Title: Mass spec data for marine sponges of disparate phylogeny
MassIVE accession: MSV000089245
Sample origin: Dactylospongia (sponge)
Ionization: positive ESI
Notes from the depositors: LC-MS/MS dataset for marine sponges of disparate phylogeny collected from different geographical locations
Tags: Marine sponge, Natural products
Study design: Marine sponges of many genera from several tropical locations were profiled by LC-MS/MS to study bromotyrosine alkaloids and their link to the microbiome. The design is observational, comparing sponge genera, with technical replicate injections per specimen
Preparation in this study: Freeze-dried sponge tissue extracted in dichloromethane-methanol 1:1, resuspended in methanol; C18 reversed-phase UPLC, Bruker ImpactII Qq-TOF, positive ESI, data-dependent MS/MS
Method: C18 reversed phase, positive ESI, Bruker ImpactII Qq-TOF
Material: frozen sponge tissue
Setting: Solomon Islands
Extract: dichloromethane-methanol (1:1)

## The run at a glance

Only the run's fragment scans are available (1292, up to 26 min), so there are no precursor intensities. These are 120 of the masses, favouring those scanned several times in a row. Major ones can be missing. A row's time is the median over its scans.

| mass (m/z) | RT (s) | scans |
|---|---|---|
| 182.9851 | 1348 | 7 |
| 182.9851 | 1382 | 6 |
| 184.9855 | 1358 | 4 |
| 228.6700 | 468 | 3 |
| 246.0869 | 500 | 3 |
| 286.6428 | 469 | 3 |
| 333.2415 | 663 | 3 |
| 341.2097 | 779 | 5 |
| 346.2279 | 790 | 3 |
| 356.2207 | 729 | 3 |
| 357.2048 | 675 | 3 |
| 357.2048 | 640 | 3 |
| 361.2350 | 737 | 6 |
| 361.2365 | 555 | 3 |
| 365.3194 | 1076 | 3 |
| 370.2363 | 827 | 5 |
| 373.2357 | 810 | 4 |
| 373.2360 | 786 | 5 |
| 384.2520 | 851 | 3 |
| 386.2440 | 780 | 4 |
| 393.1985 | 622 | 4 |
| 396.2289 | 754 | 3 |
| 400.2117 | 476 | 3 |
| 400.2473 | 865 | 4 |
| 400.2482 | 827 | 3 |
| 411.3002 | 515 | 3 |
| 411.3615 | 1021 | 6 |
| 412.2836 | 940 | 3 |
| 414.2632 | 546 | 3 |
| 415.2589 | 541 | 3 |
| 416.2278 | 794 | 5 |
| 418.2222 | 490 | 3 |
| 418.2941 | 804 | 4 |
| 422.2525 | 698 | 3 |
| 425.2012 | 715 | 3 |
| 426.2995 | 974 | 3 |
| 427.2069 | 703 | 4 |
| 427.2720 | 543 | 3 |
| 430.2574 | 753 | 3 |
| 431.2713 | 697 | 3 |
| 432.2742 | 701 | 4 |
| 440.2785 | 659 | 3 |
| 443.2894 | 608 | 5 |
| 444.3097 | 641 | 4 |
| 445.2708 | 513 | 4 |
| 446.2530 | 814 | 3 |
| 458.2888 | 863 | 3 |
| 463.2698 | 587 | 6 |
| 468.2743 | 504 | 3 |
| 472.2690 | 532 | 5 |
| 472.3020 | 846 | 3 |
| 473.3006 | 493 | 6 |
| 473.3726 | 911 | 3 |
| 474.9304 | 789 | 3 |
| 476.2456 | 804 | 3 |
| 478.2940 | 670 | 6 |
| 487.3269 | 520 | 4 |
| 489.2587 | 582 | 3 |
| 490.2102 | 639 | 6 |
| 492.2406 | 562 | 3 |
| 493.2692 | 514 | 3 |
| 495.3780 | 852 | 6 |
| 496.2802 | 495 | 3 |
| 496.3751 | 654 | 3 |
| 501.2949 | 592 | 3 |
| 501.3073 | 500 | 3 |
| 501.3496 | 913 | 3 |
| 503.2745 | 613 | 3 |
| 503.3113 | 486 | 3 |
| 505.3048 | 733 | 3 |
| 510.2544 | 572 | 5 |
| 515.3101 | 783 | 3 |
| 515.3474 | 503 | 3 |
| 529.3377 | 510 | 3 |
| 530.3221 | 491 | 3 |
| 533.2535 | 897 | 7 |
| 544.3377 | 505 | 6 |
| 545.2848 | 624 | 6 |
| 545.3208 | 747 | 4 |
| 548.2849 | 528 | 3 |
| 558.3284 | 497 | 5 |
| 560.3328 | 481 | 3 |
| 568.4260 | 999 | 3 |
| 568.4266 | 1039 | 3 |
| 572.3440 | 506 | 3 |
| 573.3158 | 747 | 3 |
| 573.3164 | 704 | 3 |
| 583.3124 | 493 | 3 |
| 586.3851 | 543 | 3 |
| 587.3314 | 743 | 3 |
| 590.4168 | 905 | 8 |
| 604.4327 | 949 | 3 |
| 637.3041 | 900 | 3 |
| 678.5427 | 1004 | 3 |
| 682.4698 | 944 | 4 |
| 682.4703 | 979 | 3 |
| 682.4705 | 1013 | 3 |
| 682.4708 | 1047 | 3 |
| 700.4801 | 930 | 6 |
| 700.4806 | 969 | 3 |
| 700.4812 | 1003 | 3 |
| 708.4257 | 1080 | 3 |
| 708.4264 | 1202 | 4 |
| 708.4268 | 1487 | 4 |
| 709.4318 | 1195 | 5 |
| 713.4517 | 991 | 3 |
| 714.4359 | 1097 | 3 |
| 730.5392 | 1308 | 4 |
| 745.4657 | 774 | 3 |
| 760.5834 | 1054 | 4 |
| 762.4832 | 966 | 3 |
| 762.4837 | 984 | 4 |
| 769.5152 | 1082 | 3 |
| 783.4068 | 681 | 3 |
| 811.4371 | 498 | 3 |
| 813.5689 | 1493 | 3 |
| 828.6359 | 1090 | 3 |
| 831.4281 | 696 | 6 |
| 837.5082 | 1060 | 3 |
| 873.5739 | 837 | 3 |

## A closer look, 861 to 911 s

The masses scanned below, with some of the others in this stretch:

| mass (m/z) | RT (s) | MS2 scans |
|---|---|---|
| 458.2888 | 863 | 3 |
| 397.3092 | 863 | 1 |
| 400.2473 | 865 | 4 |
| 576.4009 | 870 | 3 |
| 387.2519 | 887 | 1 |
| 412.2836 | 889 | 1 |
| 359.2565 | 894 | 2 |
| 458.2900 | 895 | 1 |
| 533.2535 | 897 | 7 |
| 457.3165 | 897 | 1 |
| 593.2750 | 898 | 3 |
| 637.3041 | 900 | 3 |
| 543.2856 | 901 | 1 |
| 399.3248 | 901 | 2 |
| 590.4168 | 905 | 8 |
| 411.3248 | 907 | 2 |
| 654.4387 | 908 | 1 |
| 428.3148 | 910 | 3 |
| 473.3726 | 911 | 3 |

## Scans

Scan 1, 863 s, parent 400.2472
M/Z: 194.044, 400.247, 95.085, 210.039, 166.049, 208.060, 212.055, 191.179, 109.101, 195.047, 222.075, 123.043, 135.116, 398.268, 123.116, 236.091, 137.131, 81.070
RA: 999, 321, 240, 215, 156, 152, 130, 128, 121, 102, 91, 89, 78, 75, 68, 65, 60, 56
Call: Low-mass fragments fit 109.101 C8H13+, 95.085 C7H11+, 81.070 C6H9+.

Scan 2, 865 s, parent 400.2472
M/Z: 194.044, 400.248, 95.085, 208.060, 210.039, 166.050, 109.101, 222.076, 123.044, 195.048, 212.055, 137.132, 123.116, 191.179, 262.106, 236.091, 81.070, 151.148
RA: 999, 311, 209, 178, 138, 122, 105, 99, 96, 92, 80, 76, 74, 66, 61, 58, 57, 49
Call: Low-mass fragments fit 137.132 C10H17+, 123.116 C9H15+, 109.101 C8H13+, 95.085 C7H11+, 81.070 C6H9+.

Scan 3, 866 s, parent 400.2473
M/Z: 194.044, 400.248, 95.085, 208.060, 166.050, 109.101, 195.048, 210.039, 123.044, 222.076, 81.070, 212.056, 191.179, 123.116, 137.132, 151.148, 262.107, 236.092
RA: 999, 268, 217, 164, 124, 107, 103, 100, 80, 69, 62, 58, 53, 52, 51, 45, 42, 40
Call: Low-mass fragments fit 137.132 C10H17+, 109.101 C8H13+, 95.085 C7H11+, 81.070 C6H9+.

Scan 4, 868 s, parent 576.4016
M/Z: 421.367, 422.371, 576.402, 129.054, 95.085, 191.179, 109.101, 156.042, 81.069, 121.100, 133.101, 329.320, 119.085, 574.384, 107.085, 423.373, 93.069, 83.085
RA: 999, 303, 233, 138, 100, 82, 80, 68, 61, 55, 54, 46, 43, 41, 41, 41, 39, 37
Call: Tentative composition C30H59NO7P+. Estimated probability 0.61.
Peak formulas, by exact mass: 576.402 C30H59NO7P+ precursor | 421.367 C27H49O3+ | 329.320 C24H41+ | 156.042 C3H11NO4P+ | 133.101 C10H13+ | 129.054 C6H9O3+ | 119.085 C9H11+ | 109.101 C8H13+ | 107.085 C8H11+ | 95.085 C7H11+ | 81.069 C6H9+

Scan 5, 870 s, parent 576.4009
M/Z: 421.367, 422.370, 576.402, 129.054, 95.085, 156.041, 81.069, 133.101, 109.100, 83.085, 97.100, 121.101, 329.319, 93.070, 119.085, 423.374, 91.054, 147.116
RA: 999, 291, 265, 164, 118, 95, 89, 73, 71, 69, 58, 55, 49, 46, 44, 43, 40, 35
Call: Tentative composition C30H59NO7P+. Estimated probability 0.61.
Peak formulas, by exact mass: 576.402 C30H59NO7P+ precursor | 421.367 C27H49O3+ | 329.319 C24H41+ | 156.041 C3H11NO4P+ | 133.101 C10H13+ | 129.054 C6H9O3+ | 119.085 C9H11+ | 109.100 C8H13+ | 97.100 C7H13+ | 95.085 C7H11+ | 93.070 C7H9+ | 83.085 C6H11+ | 81.069 C6H9+

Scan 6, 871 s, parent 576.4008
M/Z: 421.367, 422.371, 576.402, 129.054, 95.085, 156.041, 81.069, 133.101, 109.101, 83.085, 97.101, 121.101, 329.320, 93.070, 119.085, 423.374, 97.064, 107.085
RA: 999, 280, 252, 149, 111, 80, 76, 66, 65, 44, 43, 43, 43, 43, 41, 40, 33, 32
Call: Tentative composition C30H59NO7P+. Estimated probability 0.61.
Peak formulas, by exact mass: 576.402 C30H59NO7P+ precursor | 421.367 C27H49O3+ | 329.320 C24H41+ | 156.041 C3H11NO4P+ | 133.101 C10H13+ | 129.054 C6H9O3+ | 119.085 C9H11+ | 109.101 C8H13+ | 97.101 C7H13+ | 95.085 C7H11+ | 93.070 C7H9+ | 83.085 C6H11+ | 81.069 C6H9+

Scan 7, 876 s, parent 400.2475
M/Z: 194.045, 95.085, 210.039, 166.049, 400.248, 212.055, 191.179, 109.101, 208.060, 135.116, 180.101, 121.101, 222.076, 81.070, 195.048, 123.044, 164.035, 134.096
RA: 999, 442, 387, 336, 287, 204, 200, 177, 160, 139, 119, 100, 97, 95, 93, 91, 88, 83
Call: Low-mass fragments fit 134.096 C9H12N+, 109.101 C8H13+, 95.085 C7H11+, 81.070 C6H9+.

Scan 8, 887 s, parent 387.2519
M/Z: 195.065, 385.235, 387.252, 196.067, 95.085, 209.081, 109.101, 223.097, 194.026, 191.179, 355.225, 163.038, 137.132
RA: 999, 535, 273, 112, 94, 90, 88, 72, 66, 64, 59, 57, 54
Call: C24H35O4+; most likely C24H34O4 as [M+H]+. No structure assigned. Estimated probability 0.94.
Peak formulas, by exact mass: 387.252 C24H35O4+ precursor | 355.225 C23H31O3+ | 223.097 C12H15O4+ | 209.081 C11H13O4+ | 195.065 C10H11O4+ | 163.038 C9H7O3+ | 137.132 C10H17+ | 109.101 C8H13+ | 95.085 C7H11+
Structure candidates for C24H34O4 [M+H]+, most likely first: Polyfibrospongol a, C=C1CCCC2C1(C)CCC(C)C2(C)Cc1cc(C(=O)OC)cc(OC)c1O (0.26) | something else (0.74)

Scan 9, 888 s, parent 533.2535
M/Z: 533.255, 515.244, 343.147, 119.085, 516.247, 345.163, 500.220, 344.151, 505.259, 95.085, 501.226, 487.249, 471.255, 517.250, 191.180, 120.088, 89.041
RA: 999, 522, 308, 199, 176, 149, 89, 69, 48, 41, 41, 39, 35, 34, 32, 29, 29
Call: C33H33N4O3+; most likely C33H32N4O3 as [M+H]+. No structure assigned. Estimated probability 0.75. Likely class: Tetrapyrroles and derivatives.
Peak formulas, by exact mass: 533.255 C33H33N4O3+ precursor | 515.244 C33H31N4O2+ | 505.259 C32H33N4O2+ | 487.249 C32H31N4O+ | 471.255 C32H31N4+ | 345.163 C27H21+ | 343.147 C27H19+ | 119.085 C9H11+ | 95.085 C7H11+

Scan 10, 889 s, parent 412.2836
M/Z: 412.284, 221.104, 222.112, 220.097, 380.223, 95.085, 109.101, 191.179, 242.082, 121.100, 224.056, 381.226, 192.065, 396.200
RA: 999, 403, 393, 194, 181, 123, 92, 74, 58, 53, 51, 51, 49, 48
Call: C26H38NO3+; most likely C26H37NO3 as [M+H]+. No structure assigned. Estimated probability 0.73.
Peak formulas, by exact mass: 412.284 C26H38NO3+ precursor | 242.082 C14H12NO3+ | 222.112 C12H16NO3+ | 220.097 C12H14NO3+ | 192.065 C10H10NO3+ | 109.101 C8H13+ | 95.085 C7H11+
Structure candidates for C26H37NO3 [M+H]+, most likely first: C=C1CCCC2C1(C)CCC(C)C2(C)CC1=C(O)C(N2CCCCC2)=CC(=O)C1=O (in silico) (0.17) | something else (0.83)

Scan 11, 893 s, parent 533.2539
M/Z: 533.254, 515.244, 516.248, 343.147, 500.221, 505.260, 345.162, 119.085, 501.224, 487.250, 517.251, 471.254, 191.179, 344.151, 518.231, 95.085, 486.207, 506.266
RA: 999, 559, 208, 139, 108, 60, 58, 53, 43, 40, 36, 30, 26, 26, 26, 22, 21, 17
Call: Tentative composition C33H33N4O3+. Estimated probability 0.60.
Peak formulas, by exact mass: 533.254 C33H33N4O3+ precursor | 515.244 C33H31N4O2+ | 505.260 C32H33N4O2+ | 487.250 C32H31N4O+ | 471.254 C32H31N4+ | 345.162 C27H21+ | 343.147 C27H19+ | 119.085 C9H11+

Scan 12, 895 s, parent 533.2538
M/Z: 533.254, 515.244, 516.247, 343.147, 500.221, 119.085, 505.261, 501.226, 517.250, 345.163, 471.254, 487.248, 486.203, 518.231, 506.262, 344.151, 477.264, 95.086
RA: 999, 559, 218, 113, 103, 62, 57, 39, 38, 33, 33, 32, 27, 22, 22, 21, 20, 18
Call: Tentative composition C33H33N4O3+. Estimated probability 0.60.
Peak formulas, by exact mass: 533.254 C33H33N4O3+ precursor | 515.244 C33H31N4O2+ | 505.261 C32H33N4O2+ | 487.248 C32H31N4O+ | 471.254 C32H31N4+ | 345.163 C27H21+ | 343.147 C27H19+ | 119.085 C9H11+

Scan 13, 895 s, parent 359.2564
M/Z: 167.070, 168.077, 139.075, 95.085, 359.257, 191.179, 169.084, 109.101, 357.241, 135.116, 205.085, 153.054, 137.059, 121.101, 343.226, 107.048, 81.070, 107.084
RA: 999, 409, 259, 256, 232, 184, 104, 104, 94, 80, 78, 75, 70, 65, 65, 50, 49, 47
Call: C23H35O3+; most likely C23H34O3 as [M+H]+. No structure assigned. Estimated probability 0.94.
Peak formulas, by exact mass: 359.257 C23H35O3+ precursor | 343.226 C22H31O3+ | 205.085 C12H13O3+ | 167.070 C9H11O3+ | 153.054 C8H9O3+ | 139.075 C8H11O2+ | 137.059 C8H9O2+ | 109.101 C8H13+ | 107.084 C8H11+ | 107.048 C7H7O+ | 95.085 C7H11+ | 81.070 C6H9+
Structure candidates for C23H34O3 [M+H]+, most likely first: COc1cc2c(cc1OC)OC1(C)CCC3C(C)(C)CCCC3(C)C1C2 (0.11) | something else (0.89)

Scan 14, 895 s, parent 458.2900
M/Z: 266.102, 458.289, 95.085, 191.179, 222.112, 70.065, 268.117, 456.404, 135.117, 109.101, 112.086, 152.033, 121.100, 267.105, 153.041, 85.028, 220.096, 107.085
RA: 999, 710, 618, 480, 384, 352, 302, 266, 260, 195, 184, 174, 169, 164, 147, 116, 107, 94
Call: C27H40NO5+; most likely C27H39NO5 as [M+H]+. No structure assigned. Estimated probability 0.92.
Peak formulas, by exact mass: 458.289 C27H40NO5+ precursor | 268.117 C13H18NO5+ | 266.102 C13H16NO5+ | 222.112 C12H16NO3+ | 220.096 C12H14NO3+ | 152.033 C7H6NO3+ | 109.101 C8H13+ | 107.085 C8H11+ | 95.085 C7H11+ | 85.028 C4H5O2+ | 70.065 C4H8N+
Structure candidates for C27H39NO5 [M+H]+, most likely first: CC1=CCCC2C1(C)CCC(C)C2(C)CC1=C(O)C(=O)C=C(NC(CC(C)C)C(=O)O)C1=O (in silico) (0.12) | something else (0.88)

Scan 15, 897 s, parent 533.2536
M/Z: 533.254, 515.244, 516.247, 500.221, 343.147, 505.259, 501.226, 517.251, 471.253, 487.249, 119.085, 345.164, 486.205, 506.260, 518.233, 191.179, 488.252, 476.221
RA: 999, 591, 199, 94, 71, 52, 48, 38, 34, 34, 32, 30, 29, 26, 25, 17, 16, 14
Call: Tentative composition C33H33N4O3+. Estimated probability 0.60.
Peak formulas, by exact mass: 533.254 C33H33N4O3+ precursor | 515.244 C33H31N4O2+ | 505.259 C32H33N4O2+ | 501.226 C32H29N4O2+ | 487.249 C32H31N4O+ | 471.253 C32H31N4+ | 345.164 C27H21+ | 343.147 C27H19+ | 119.085 C9H11+

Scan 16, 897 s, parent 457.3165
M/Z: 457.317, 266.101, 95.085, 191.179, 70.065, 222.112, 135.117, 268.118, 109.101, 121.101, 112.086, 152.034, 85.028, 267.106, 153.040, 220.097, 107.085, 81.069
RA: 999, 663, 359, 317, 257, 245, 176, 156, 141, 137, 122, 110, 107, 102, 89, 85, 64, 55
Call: Low-mass fragments fit 95.085 C7H11+, 85.028 C4H5O2+, 81.069 C6H9+, 70.065 C4H8N+.

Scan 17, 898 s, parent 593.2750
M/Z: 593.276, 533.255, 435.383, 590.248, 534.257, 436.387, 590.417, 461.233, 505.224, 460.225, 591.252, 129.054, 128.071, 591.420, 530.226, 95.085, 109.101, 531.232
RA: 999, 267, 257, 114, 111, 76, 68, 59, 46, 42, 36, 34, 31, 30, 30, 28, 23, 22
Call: Losses from the precursor: C2H4O2 to 533.255, C5H8O4 to 461.233. Low-mass fragments fit 95.085 C7H11+.

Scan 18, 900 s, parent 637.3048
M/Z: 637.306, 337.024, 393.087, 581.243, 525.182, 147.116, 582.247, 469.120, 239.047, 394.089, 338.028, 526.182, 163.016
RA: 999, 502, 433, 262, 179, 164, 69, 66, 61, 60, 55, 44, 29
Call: Tentative composition C33H51O8P2+. Estimated probability 0.58.
Peak formulas, by exact mass: 637.306 C33H51O8P2+ precursor | 581.243 C29H43O8P2+ | 525.182 C25H35O8P2+ | 469.120 C21H27O8P2+ | 393.087 C15H23O8P2+ | 163.016 C5H8O4P+ | 147.116 C11H15+
Structure candidates for C33H50O8P2 [M+H]+, most likely first: CC(C)(C)c1ccc(OP2(=O)OCC3(CO2)COP(=O)(Oc2ccc(C(C)(C)C)cc2C(C)(C)C)OC3)c(C(C)(C)C)c1 (0.47) | something else (0.53)

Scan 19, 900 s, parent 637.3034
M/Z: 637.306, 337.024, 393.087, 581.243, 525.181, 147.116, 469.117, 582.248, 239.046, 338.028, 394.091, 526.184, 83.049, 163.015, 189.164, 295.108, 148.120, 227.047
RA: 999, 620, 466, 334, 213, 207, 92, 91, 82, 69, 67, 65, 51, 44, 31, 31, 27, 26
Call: Tentative composition C33H51O8P2+. Estimated probability 0.58.
Peak formulas, by exact mass: 637.306 C33H51O8P2+ precursor | 581.243 C29H43O8P2+ | 525.181 C25H35O8P2+ | 469.117 C21H27O8P2+ | 393.087 C15H23O8P2+ | 239.046 C11H12O4P+ | 227.047 C10H12O4P+ | 189.164 C14H21+ | 163.015 C5H8O4P+ | 147.116 C11H15+ | 83.049 C5H7O+
Structure candidates for C33H50O8P2 [M+H]+, most likely first: CC(C)(C)c1ccc(OP2(=O)OCC3(CO2)COP(=O)(Oc2ccc(C(C)(C)C)cc2C(C)(C)C)OC3)c(C(C)(C)C)c1 (0.47) | something else (0.53)

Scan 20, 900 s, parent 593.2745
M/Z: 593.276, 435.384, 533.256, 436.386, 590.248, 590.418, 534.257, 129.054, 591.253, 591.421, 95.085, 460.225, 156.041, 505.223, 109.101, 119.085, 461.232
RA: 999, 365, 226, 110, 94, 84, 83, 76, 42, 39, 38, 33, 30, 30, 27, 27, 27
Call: Losses from the precursor: C2H4O2 to 533.256. Low-mass fragments fit 109.101 C8H13+.

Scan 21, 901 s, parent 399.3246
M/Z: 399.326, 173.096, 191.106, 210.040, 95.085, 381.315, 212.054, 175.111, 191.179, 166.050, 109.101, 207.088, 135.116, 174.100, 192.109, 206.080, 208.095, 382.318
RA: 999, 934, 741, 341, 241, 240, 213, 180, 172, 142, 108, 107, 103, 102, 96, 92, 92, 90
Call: C27H43O2+; most likely C27H42O2 as [M+H]+. No structure assigned. Estimated probability 0.92.
Peak formulas, by exact mass: 399.326 C27H43O2+ precursor | 381.315 C27H41O+ | 191.106 C12H15O2+ | 175.111 C12H15O+ | 173.096 C12H13O+ | 109.101 C8H13+ | 95.085 C7H11+
Structure candidates for C27H42O2 [M+H]+, most likely first: CC(C)CCCC(C)C1CCC2C3=C(CCC21C)C1(C)CCC(O)CC1=CC3=O (0.11) | CC1=C(C=CC2=CCCC3(C)C2CCC3C(C)CCCC(C)C)CC(O)CC1=O (0.03) | something else (0.86)

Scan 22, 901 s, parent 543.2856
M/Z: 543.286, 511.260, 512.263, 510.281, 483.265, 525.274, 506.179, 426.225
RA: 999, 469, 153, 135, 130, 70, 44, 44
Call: Losses from the precursor: H2O to 525.274, CH4O to 511.260, C2H4O2 to 483.265.

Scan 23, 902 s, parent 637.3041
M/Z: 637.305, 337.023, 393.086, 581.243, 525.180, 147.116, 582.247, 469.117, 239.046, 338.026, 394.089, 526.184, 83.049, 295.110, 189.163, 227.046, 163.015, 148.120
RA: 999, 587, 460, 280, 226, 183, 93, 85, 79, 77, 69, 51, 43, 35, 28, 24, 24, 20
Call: Tentative composition C33H51O8P2+. Estimated probability 0.58.
Peak formulas, by exact mass: 637.305 C33H51O8P2+ precursor | 581.243 C29H43O8P2+ | 525.180 C25H35O8P2+ | 469.117 C21H27O8P2+ | 393.086 C15H23O8P2+ | 239.046 C11H12O4P+ | 227.046 C10H12O4P+ | 189.163 C14H21+ | 163.015 C5H8O4P+ | 147.116 C11H15+ | 83.049 C5H7O+
Structure candidates for C33H50O8P2 [M+H]+, most likely first: CC(C)(C)c1ccc(OP2(=O)OCC3(CO2)COP(=O)(Oc2ccc(C(C)(C)C)cc2C(C)(C)C)OC3)c(C(C)(C)C)c1 (0.47) | something else (0.53)

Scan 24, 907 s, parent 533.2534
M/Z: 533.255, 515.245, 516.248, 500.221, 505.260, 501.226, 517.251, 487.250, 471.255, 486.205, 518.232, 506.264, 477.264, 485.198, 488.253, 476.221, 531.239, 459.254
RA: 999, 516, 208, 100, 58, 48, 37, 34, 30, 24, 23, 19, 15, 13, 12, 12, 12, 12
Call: Tentative composition C33H33N4O3+. Estimated probability 0.60.
Peak formulas, by exact mass: 533.255 C33H33N4O3+ precursor | 515.245 C33H31N4O2+ | 505.260 C32H33N4O2+ | 487.250 C32H31N4O+ | 471.255 C32H31N4+

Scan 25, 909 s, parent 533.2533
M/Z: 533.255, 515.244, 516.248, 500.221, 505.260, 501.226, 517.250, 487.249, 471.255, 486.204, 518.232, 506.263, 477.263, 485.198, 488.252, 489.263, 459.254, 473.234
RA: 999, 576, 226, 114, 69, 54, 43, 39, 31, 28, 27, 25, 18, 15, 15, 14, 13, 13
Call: Tentative composition C33H33N4O3+. Estimated probability 0.60.
Peak formulas, by exact mass: 533.255 C33H33N4O3+ precursor | 515.244 C33H31N4O2+ | 505.260 C32H33N4O2+ | 487.249 C32H31N4O+ | 471.255 C32H31N4+

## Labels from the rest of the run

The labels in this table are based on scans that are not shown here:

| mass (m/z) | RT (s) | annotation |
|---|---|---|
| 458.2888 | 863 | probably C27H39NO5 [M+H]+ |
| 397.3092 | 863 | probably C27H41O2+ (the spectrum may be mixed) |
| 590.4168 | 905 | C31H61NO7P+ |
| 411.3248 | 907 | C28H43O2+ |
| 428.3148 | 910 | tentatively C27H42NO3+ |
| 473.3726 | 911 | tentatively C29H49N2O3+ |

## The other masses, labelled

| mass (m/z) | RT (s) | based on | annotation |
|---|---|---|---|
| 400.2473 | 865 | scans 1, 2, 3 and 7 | not assigned |
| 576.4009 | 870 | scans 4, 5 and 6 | tentatively C30H59NO7P+ |
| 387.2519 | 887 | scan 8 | probably C24H34O4 [M+H]+ |
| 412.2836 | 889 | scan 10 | probably C26H37NO3 [M+H]+ |
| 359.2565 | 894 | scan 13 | probably C23H34O3 [M+H]+ |
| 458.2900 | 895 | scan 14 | probably C27H39NO5 [M+H]+ |
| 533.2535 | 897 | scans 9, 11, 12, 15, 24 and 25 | probably C33H32N4O3 [M+H]+ |
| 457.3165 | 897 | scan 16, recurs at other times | not assigned (perhaps background, or a peak's tail) |
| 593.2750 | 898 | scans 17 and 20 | not assigned |
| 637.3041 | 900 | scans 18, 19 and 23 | tentatively C33H51O8P2+ |
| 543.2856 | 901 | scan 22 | not assigned |
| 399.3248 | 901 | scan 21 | probably C27H42O2 [M+H]+ |
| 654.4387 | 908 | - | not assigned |